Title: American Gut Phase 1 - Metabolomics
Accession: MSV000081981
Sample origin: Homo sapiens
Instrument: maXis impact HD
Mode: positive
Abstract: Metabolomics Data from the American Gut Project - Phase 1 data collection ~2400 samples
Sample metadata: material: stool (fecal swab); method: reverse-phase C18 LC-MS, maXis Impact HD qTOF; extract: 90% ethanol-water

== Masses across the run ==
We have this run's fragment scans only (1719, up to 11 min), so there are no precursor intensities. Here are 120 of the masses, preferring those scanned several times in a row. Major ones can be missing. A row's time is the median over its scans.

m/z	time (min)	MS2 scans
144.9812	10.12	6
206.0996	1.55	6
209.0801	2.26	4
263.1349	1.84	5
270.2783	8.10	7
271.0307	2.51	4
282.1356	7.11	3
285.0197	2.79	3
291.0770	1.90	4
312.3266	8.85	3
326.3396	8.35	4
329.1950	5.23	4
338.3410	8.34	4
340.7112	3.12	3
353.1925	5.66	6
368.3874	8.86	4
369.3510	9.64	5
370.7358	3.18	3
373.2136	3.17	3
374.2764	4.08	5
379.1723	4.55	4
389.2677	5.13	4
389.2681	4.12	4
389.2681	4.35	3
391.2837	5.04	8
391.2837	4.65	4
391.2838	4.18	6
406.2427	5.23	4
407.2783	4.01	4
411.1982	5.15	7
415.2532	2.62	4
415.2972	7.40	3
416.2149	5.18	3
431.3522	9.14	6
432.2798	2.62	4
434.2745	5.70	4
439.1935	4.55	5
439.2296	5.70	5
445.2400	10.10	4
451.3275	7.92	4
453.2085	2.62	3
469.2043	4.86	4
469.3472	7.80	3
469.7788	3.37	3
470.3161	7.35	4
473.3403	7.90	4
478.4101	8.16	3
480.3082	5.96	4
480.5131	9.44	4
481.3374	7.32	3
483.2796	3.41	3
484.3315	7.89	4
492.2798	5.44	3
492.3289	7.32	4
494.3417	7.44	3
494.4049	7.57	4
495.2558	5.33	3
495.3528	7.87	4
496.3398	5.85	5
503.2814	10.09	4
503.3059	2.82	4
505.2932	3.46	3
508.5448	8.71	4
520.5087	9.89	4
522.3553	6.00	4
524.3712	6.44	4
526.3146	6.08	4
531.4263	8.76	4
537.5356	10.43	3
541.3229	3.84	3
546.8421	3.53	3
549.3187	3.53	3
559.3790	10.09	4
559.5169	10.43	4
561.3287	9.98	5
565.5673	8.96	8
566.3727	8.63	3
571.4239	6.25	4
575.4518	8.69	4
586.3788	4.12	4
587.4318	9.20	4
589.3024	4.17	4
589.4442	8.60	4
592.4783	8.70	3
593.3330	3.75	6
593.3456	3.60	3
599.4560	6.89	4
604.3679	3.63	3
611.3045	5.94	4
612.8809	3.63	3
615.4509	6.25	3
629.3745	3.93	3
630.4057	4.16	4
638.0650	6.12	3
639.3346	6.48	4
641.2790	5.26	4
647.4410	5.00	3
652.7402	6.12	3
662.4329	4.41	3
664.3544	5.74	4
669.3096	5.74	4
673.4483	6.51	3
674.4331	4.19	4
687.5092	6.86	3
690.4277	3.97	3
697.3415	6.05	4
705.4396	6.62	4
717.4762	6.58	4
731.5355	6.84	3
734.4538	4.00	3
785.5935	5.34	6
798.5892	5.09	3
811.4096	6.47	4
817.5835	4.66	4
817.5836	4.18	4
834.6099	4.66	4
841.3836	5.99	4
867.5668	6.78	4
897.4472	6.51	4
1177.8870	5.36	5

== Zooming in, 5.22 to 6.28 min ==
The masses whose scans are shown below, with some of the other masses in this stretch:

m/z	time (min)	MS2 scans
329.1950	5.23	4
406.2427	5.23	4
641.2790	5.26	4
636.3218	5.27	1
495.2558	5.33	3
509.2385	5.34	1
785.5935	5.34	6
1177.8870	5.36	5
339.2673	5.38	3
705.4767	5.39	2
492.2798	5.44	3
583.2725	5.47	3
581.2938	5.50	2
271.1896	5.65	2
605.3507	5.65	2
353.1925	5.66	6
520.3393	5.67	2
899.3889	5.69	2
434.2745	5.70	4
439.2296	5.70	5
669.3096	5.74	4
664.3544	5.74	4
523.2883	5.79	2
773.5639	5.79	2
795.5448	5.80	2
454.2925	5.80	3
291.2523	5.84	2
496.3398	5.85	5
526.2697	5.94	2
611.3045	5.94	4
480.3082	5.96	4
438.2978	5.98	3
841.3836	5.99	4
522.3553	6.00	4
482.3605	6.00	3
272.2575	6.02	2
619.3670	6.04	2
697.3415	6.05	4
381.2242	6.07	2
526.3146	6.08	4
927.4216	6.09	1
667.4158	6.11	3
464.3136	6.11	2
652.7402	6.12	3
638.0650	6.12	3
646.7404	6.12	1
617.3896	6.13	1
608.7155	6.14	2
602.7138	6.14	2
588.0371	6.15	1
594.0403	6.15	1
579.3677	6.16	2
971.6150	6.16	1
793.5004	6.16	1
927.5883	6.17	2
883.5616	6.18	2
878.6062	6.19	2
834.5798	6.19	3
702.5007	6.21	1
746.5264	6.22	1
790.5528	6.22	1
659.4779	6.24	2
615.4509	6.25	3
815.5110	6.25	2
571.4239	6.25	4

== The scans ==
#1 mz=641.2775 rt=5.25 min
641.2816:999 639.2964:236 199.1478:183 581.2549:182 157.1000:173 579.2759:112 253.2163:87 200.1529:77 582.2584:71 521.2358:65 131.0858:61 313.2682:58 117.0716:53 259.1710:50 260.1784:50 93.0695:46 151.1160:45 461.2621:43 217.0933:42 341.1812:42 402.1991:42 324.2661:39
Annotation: Losses from the precursor: C2H4O2 to 581.2549. Small ions: 157.1000 C12H13+, 131.0858 C10H11+, 93.0695 C7H9+.

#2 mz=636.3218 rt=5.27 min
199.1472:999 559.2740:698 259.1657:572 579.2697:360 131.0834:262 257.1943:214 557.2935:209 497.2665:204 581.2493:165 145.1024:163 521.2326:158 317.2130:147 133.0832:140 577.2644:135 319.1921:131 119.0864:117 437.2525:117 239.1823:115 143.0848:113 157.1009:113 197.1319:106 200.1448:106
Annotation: Ion formula probably C29H50NO14+. This ion alone may not settle the call. Confidence 0.65.
Fragment ions:
- 143.0848 C11H11+
- 157.1009 C12H13+
- 197.1319 C15H17+
- 199.1472 C15H19+
- 317.2130 C23H27N+•
- 319.1921 C22H25NO+•
- 437.2525 C24H37O7+
- 521.2326 C27H37O10+
- 557.2935 C28H45O11+ (loss of CH5NO3)
- 559.2740 C27H43O12+ (loss of C2H7NO2)

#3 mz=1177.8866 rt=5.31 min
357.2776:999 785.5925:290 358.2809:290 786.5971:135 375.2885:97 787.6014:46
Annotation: Ion formula probably C71H122N2O9P+. A better scan would help confirm this. Confidence 0.76.
Fragment ions:
- 357.2776 C24H37O2+

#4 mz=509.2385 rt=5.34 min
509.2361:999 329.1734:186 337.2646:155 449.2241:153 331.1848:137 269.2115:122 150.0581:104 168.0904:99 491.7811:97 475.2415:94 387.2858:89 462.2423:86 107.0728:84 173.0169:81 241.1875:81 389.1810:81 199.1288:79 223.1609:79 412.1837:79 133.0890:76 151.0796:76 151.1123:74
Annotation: Ion formula probably C24H38NaO10+. A better scan would help confirm this.

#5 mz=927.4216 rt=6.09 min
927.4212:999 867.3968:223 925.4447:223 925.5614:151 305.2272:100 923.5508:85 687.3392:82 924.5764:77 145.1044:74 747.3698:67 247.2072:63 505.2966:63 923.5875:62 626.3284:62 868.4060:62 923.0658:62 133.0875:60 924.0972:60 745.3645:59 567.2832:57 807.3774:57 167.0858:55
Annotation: Ion formula probably C43H68NaO20+. A better scan would help confirm this. Confidence 0.75.
Fragment ions:
- 167.0858 C13H11+
- 305.2272 C23H29+
- 567.2832 C22H47O16+
- 745.3645 C36H57O16+
- 927.4212 C43H68NaO20+ precursor

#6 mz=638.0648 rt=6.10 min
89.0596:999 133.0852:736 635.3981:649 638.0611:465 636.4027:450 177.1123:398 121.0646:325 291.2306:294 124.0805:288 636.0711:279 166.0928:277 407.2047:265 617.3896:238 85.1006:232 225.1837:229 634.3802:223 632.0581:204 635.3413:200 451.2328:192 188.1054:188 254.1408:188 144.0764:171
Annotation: Small ions: 89.0596 C4H9O2+, 85.1006 C6H13+. Possible markers: 89.0596 (polyethylene glycol unit).

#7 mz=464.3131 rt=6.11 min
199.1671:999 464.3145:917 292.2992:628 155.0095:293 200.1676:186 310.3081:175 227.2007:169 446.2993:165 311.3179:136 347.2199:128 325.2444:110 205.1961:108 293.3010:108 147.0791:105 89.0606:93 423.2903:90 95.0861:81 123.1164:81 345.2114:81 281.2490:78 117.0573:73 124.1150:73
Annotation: Ion formula C23H47NO6P+; adduct and structure open. A better scan would help confirm this. Confidence 0.90.
Fragment ions:
- 95.0861 C7H11+
- 123.1164 C9H15+
- 147.0791 C10H11O+
- 155.0095 C3H8O5P+
- 199.1671 C12H23O2+
- 227.2007 C14H27O2+
- 292.2992 C20H38N+
- 310.3081 C20H40NO+
- 446.2993 C23H45NO5P+ (loss of H2O)
- 464.3145 C23H47NO6P+ precursor

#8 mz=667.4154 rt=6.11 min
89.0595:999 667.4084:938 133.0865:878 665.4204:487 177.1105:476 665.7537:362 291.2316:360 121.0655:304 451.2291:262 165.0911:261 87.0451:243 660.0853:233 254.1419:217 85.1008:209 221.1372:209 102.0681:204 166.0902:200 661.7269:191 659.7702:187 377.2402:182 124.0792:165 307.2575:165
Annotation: Small ions: 121.0655 C8H9O+, 89.0595 C4H9O2+, 85.1008 C6H13+. Possible markers: 89.0595 (polyethylene glycol unit).

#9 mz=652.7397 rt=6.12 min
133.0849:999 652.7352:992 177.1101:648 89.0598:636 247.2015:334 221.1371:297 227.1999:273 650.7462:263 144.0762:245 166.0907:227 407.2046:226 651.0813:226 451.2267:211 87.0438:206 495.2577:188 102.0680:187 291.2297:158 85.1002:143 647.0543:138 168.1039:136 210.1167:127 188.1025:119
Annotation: Small ions: 89.0598 C4H9O2+, 87.0438 C4H7O2+, 85.1002 C6H13+. Possible markers: 89.0598 (polyethylene glycol unit).

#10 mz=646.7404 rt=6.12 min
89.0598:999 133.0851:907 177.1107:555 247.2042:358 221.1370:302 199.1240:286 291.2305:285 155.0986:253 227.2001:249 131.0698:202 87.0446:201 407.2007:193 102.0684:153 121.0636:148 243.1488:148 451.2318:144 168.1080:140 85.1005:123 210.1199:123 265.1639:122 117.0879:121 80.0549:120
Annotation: Small ions: 89.0598 C4H9O2+, 87.0446 C4H7O2+, 85.1005 C6H13+. Possible markers: 89.0598 (polyethylene glycol unit).

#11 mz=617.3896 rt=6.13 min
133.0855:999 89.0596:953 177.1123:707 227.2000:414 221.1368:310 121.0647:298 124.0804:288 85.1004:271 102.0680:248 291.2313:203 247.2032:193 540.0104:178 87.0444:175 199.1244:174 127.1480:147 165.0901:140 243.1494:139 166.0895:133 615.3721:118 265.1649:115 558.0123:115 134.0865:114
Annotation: Small ions: 127.1480 C9H19+, 89.0596 C4H9O2+, 87.0444 C4H7O2+, 85.1004 C6H13+. Possible markers: 89.0596 (polyethylene glycol unit).

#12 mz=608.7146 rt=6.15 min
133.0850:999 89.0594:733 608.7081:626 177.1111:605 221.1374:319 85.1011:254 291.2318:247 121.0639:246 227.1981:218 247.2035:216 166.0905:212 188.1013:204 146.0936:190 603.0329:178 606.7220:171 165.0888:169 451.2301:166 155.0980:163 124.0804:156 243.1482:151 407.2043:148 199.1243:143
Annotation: Small ions: 89.0594 C4H9O2+, 85.1011 C6H13+. Possible markers: 89.0594 (polyethylene glycol unit).

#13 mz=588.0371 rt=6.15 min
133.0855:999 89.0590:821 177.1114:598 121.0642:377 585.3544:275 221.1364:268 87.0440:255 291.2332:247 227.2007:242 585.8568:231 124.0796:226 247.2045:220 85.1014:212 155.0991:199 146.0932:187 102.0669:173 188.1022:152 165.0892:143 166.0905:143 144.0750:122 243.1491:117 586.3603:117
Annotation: Small ions: 144.0750 C5H10N3O2+, 89.0590 C4H9O2+, 87.0440 C4H7O2+, 85.1014 C6H13+. Possible markers: 89.0590 (polyethylene glycol unit).

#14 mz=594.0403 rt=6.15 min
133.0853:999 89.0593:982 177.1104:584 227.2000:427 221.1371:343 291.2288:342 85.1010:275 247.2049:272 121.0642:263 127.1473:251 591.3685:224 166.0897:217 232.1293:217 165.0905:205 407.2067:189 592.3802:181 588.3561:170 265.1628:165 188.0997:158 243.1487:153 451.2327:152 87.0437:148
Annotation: Small ions: 127.1473 C9H19+, 89.0593 C4H9O2+, 87.0437 C4H7O2+, 85.1010 C6H13+. Possible markers: 89.0593 (polyethylene glycol unit).

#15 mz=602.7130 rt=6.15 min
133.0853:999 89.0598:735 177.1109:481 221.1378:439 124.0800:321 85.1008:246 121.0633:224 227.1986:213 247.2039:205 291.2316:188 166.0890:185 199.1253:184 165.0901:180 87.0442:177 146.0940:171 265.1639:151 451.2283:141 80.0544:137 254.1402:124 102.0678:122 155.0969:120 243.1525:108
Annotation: Small ions: 89.0598 C4H9O2+, 87.0442 C4H7O2+, 85.1008 C6H13+. Possible markers: 89.0598 (polyethylene glycol unit).

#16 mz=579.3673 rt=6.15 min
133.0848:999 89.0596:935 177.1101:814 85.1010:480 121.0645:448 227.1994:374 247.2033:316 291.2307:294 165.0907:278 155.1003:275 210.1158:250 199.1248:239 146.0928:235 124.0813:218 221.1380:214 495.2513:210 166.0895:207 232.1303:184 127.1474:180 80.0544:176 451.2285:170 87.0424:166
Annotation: Small ions: 127.1474 C9H19+, 89.0596 C4H9O2+, 87.0424 C4H7O2+, 85.1010 C6H13+. Possible markers: 89.0596 (polyethylene glycol unit).

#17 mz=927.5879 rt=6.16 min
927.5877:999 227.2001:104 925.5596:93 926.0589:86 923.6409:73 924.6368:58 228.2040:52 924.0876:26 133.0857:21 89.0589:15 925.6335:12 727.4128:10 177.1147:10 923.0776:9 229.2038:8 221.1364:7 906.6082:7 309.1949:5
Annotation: Ion formula probably C44H88NaO18+. A better scan would help confirm this.

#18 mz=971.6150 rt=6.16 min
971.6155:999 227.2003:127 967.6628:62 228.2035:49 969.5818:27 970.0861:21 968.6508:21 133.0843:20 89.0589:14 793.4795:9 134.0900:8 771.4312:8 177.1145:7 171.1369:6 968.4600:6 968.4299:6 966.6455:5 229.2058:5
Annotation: Ion formula probably C46H92NaO19+. This ion alone may not settle the call.

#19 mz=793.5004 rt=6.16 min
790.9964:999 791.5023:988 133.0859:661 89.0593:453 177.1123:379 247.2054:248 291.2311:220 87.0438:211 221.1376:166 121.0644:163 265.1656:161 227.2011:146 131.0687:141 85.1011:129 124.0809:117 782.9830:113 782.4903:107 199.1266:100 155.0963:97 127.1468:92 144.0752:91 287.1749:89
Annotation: Small ions: 144.0752 C5H10N3O2+, 133.0859 C6H13O3+, 127.1468 C9H19+, 89.0593 C4H9O2+, 87.0438 C4H7O2+, 85.1011 C6H13+. Possible markers: 133.0859 (polyethylene glycol unit), 89.0593 (polyethylene glycol unit).

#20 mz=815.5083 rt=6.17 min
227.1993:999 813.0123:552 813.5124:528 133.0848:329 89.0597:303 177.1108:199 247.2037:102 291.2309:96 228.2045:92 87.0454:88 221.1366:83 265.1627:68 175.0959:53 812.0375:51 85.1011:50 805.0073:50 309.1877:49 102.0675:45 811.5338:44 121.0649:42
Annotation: Small ions: 89.0597 C4H9O2+, 85.1011 C6H13+. Possible markers: 89.0597 (polyethylene glycol unit).

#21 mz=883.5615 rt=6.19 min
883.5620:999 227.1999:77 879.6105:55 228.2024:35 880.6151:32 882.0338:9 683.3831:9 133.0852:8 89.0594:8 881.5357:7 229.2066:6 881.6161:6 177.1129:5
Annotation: [M+Na]+ of C42H84O17; a weak lead is CCCCCCCCCCCC(=O)OCCOCCOCCOCCOCCOCCOCCOCCOCCOCCOCCOCCOCCOCCOCCO or something close to it.

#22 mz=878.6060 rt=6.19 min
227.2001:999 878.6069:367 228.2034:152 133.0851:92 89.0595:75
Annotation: Elutes with scan 21, and the two masses fit one molecule, C42H84O17, as [M+Na]+ there and [M+NH4]+ here. [M+NH4]+ of C42H84O17; probably CCCCCCCCCCCC(=O)OCCOCCOCCOCCOCCOCCOCCOCCOCCOCCOCCOCCOCCOCCOCCO or a near isomer. Confidence 0.76.
Fragment ions:
- 89.0595 C4H9O2+
- 133.0851 C6H13O3+
- 227.2001 C14H27O2+
- 878.6069 C42H88NO17+ precursor

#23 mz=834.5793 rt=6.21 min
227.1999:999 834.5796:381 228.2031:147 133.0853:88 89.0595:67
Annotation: [M+NH4]+ of C40H80O16; probably CCCCCCCCCCCC(=O)OCCOCCOCCOCCOCCOCCOCCOCCOCCOCCOCCOCCOCCOCCO or a near isomer. Confidence 0.76.
Fragment ions:
- 89.0595 C4H9O2+
- 133.0853 C6H13O3+
- 227.1999 C14H27O2+
- 834.5796 C40H84NO16+ precursor

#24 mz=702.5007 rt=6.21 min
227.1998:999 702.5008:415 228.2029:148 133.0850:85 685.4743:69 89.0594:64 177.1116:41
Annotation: [M+NH4]+ of C34H68O13; probably CCCCCCCCCCCC(=O)OCCOCCOCCOCCOCCOCCOCCOCCOCCOCCOCCO or a near isomer. Confidence 0.76.
Fragment ions:
- 89.0594 C4H9O2+
- 133.0850 C6H13O3+
- 177.1116 C8H17O4+
- 227.1998 C14H27O2+
- 685.4743 C34H69O13+ (loss of NH3)
- 702.5008 C34H72NO13+ precursor

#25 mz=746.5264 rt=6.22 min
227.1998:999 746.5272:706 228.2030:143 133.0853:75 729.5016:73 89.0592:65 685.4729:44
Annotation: [M+NH4]+ of C36H72O14; probably CCCCCCCCCCCC(=O)OCCOCCOCCOCCOCCOCCOCCOCCOCCOCCOCCOCCO or a near isomer. Confidence 0.72.
Fragment ions:
- 89.0592 C4H9O2+
- 133.0853 C6H13O3+
- 227.1998 C14H27O2+
- 685.4729 C34H69O13+ (loss of C2H7NO)
- 729.5016 C36H73O14+ (loss of NH3)
- 746.5272 C36H76NO14+ precursor

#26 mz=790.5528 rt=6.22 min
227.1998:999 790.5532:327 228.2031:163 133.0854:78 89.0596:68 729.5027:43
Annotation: [M+NH4]+ of C38H76O15; probably CCCCCCCCCCCC(=O)OCCOCCOCCOCCOCCOCCOCCOCCOCCOCCOCCOCCOCCO or a near isomer. Confidence 0.74.
Fragment ions:
- 89.0596 C4H9O2+
- 133.0854 C6H13O3+
- 227.1998 C14H27O2+
- 790.5532 C38H80NO15+ precursor

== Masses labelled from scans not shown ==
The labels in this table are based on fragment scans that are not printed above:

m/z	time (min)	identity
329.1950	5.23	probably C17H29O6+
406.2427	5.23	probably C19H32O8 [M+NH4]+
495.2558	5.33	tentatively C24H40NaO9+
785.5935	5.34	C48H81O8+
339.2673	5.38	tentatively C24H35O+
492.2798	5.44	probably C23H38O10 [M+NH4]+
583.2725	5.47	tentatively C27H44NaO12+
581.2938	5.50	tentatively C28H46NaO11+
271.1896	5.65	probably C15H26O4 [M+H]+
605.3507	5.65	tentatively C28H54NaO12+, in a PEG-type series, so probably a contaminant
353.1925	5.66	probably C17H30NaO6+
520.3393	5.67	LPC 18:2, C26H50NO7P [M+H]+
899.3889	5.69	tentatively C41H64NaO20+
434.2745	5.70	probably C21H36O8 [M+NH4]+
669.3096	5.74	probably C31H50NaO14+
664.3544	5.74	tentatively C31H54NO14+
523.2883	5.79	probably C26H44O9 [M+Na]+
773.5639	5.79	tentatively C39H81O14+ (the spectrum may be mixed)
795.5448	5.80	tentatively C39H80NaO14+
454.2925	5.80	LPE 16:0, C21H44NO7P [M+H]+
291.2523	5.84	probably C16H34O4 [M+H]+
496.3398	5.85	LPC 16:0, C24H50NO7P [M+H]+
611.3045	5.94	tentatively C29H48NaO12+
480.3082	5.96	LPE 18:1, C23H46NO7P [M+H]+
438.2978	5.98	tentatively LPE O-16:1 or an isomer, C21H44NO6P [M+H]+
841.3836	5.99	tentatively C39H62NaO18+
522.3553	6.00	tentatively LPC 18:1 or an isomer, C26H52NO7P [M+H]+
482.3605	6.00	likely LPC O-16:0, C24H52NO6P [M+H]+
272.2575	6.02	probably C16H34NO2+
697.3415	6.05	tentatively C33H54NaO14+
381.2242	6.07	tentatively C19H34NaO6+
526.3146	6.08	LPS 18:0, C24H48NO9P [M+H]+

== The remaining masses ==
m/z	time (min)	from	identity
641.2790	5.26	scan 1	unknown
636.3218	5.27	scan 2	tentatively C29H50NO14+
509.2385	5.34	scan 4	tentatively C24H38NaO10+
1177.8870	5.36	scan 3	tentatively C71H122N2O9P+
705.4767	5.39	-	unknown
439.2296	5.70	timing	probably [M+Na]+ of the molecule that gives 434.2745 (C21H36O8)
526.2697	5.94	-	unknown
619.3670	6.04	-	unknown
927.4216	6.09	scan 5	tentatively C43H68NaO20+
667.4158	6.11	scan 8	unknown
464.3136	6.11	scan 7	probably C23H47NO6P+
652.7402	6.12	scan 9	unknown
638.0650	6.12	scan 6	unknown
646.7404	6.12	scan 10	unknown
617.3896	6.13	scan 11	unknown
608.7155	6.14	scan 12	unknown
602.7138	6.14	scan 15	unknown
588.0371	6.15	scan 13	unknown
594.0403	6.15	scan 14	unknown
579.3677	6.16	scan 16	unknown
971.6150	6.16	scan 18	tentatively C46H92NaO19+
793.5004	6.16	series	likely an ethoxylated polymer, one of a series 44.026 Da apart in neutral mass
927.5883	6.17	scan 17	tentatively C44H88NaO18+
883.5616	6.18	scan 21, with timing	probably [M+Na]+ of the molecule that gives 878.6062 (C42H84O17), usually a lab contaminant
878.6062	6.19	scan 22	likely CCCCCCCCCCCC(=O)OCCOCCOCCOCCOCCOCCOCCOCCOCCOCCOCCOCCOCCOCCOCCO or an isomer, C42H84O17 [M+NH4]+, usually a lab contaminant
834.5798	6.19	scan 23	likely CCCCCCCCCCCC(=O)OCCOCCOCCOCCOCCOCCOCCOCCOCCOCCOCCOCCOCCOCCO or an isomer, C40H80O16 [M+NH4]+, usually a lab contaminant
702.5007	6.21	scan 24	likely CCCCCCCCCCCC(=O)OCCOCCOCCOCCOCCOCCOCCOCCOCCOCCOCCO or an isomer, C34H68O13 [M+NH4]+, usually a lab contaminant
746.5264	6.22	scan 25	likely CCCCCCCCCCCC(=O)OCCOCCOCCOCCOCCOCCOCCOCCOCCOCCOCCOCCO or an isomer, C36H72O14 [M+NH4]+, usually a lab contaminant
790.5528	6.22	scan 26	likely CCCCCCCCCCCC(=O)OCCOCCOCCOCCOCCOCCOCCOCCOCCOCCOCCOCCOCCO or an isomer, C38H76O15 [M+NH4]+, usually a lab contaminant
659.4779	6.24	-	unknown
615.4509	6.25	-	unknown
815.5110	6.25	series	likely an ethoxylated polymer, one of a series 44.026 Da apart in neutral mass
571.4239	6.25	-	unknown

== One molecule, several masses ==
- At 5.70 min, 2 masses probably come from one molecule, C21H36O8: 434.2745 [M+NH4]+ and 439.2296 [M+Na]+.
- At 6.19 min, 2 masses probably come from one molecule, likely CCCCCCCCCCCC(=O)OCCOCCOCCOCCOCCOCCOCCOCCOCCOCCOCCOCCOCCOCCOCCO or an isomer (C42H84O17), usually a lab contaminant: 878.6062 [M+NH4]+ and 883.5616 [M+Na]+.